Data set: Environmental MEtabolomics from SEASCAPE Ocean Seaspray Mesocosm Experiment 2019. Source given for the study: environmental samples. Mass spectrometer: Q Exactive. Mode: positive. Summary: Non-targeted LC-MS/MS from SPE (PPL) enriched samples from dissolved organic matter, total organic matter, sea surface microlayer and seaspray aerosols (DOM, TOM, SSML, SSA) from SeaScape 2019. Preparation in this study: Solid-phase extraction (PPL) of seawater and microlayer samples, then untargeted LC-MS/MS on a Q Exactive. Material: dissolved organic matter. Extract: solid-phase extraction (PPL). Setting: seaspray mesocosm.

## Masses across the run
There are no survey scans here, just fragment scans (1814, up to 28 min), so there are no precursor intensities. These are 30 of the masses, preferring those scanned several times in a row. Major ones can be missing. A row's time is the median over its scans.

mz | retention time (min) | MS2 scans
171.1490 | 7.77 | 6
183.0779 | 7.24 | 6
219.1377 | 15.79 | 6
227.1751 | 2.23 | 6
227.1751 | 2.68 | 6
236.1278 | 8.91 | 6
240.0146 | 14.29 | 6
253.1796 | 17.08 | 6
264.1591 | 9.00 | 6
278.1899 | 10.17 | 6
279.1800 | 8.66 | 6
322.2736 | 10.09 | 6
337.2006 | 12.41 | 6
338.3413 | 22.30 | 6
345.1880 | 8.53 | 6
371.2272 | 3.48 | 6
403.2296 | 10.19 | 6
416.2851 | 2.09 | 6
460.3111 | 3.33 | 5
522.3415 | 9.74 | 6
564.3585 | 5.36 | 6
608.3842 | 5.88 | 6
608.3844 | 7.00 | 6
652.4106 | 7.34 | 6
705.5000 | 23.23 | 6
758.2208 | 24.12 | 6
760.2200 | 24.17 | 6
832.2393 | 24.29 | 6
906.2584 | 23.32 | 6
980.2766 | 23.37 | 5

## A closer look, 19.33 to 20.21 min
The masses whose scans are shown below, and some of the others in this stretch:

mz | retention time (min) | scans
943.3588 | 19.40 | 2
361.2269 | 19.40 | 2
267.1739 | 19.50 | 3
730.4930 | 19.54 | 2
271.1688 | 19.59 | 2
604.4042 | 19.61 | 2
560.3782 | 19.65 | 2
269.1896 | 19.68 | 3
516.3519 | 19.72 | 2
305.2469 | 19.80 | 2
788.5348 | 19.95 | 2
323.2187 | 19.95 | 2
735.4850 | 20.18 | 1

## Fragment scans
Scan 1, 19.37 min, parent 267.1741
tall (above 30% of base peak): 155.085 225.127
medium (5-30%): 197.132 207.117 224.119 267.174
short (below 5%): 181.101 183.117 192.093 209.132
Composition C19H23O+; not identified further. (p = 1.00).
Peak formulas, by exact mass: m/z 155.085 C12H11+; m/z 197.132 C15H17+ (C4H6O lost); m/z 207.117 C16H15+ (C3H8O lost); m/z 224.119 C16H16O+•; m/z 225.127 C16H17O+ (C3H6 lost); m/z 267.174 C19H23O+ (precursor)

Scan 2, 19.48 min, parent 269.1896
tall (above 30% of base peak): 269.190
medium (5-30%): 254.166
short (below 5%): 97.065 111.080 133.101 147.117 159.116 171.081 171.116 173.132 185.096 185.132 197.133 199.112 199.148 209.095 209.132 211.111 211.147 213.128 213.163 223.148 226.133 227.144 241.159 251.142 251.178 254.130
Composition C19H25O+; not identified further. (p = 0.99).
Peak formulas, by exact mass: m/z 97.065 C6H9O+; m/z 111.080 C7H11O+; m/z 133.101 C10H13+; m/z 147.117 C11H15+; m/z 159.116 C12H15+; m/z 171.081 C12H11O+ (C7H14 lost); m/z 171.116 C13H15+ (C6H10O lost); m/z 173.132 C13H17+ (C6H8O lost); m/z 185.096 C13H13O+ (C6H12 lost); m/z 185.132 C14H17+ (C5H8O lost); m/z 197.133 C15H17+ (C4H8O lost); m/z 199.112 C14H15O+ (C5H10 lost); m/z 199.148 C15H19+ (C4H6O lost); m/z 209.132 C16H17+ (C3H8O lost); m/z 211.111 C15H15O+ (C4H10 lost); m/z 211.147 C16H19+ (C3H6O lost); m/z 213.128 C15H17O+ (C4H8 lost); m/z 213.163 C16H21+ (C3H4O lost); m/z 223.148 C17H19+ (C2H6O lost); m/z 241.159 C17H21O+ (C2H4 lost); m/z 254.166 C18H22O+•; m/z 269.190 C19H25O+ (precursor)

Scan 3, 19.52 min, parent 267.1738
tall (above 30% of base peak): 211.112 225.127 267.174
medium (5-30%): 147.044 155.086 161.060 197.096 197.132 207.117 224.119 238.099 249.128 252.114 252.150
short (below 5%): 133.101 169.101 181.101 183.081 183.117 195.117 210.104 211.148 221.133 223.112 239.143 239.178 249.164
Composition C19H23O+; not identified further. (p = 1.00).
Peak formulas, by exact mass: m/z 155.086 C12H11+; m/z 183.081 C13H11O+ (C6H12 lost); m/z 197.096 C14H13O+ (C5H10 lost); m/z 197.132 C15H17+ (C4H6O lost); m/z 207.117 C16H15+ (C3H8O lost); m/z 211.112 C15H15O+ (C4H8 lost); m/z 224.119 C16H16O+•; m/z 225.127 C16H17O+ (C3H6 lost); m/z 239.143 C17H19O+ (C2H4 lost); m/z 267.174 C19H23O+ (precursor)

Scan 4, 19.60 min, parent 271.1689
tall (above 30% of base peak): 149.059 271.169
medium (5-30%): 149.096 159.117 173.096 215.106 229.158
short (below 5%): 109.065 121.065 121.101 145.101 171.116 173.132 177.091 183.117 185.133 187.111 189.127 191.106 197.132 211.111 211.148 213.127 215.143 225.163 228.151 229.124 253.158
Composition C18H23O2+; not identified further. (p = 0.98).
Peak formulas, by exact mass: m/z 109.065 C7H9O+; m/z 121.101 C9H13+; m/z 149.059 C9H9O2+; m/z 149.096 C10H13O+; m/z 159.117 C12H15+; m/z 171.116 C13H15+; m/z 173.096 C12H13O+ (C6H10O lost); m/z 173.132 C13H17+ (C5H6O2 lost); m/z 187.111 C13H15O+ (C5H8O lost); m/z 189.127 C13H17O+ (C5H6O lost); m/z 197.132 C15H17+ (C3H6O2 lost); m/z 211.111 C15H15O+ (C3H8O lost); m/z 211.148 C16H19+ (C2H4O2 lost); m/z 213.127 C15H17O+ (C3H6O lost); m/z 215.106 C14H15O2+ (C4H8 lost); m/z 229.158 C16H21O+ (C2H2O lost); m/z 253.158 C18H21O+ (H2O lost); m/z 271.169 C18H23O2+ (precursor)

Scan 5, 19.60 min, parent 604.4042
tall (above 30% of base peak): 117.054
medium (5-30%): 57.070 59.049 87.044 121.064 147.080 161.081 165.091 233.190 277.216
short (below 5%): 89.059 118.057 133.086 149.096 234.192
Ion C31H58NO10+, likely [M+NH4]+ of C31H54O10; structure open. (p = 1.00). Likely class: Benzene and substituted derivatives.
Possible structures for C31H54O10 [M+NH4]+ (probability): COC(=O)COCCOCCOCCOCCOCCOCCOCCOc1ccc(C(C)(C)CC(C)(C)C)cc1 (in silico) (17%); CCCCCCCCc1ccc(OCCOCCOCCOCCOCCOCCOCCOCC(=O)OC)cc1 (10%); not listed (73%)
Peak formulas, by exact mass: m/z 57.070 C4H9+; m/z 59.049 C3H7O+; m/z 87.044 C4H7O2+; m/z 89.059 C4H9O2+; m/z 117.054 C5H9O3+; m/z 121.064 C8H9O+; m/z 147.080 C10H11O+; m/z 161.081 C7H13O4+; m/z 165.091 C10H13O2+; m/z 233.190 C16H25O+; m/z 277.216 C18H29O2+

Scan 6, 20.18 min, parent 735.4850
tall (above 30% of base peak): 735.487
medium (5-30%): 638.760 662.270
Ion formula probably C36H72NaO13+. Another ion of the same compound would help confirm this.

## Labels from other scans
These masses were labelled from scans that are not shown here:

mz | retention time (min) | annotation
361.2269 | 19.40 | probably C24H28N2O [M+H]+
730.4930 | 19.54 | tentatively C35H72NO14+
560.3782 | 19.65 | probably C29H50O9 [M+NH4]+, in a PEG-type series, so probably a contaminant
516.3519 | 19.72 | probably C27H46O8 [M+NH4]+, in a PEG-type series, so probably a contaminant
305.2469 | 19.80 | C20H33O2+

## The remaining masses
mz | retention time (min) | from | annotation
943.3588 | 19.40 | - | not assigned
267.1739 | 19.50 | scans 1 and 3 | C19H23O+
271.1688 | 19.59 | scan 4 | C18H23O2+
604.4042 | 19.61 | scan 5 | probably C31H54O10 [M+NH4]+, in a PEG-type series, so probably a contaminant
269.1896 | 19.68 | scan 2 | C19H25O+
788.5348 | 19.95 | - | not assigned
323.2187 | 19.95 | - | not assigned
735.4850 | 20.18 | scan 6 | tentatively C36H72NaO13+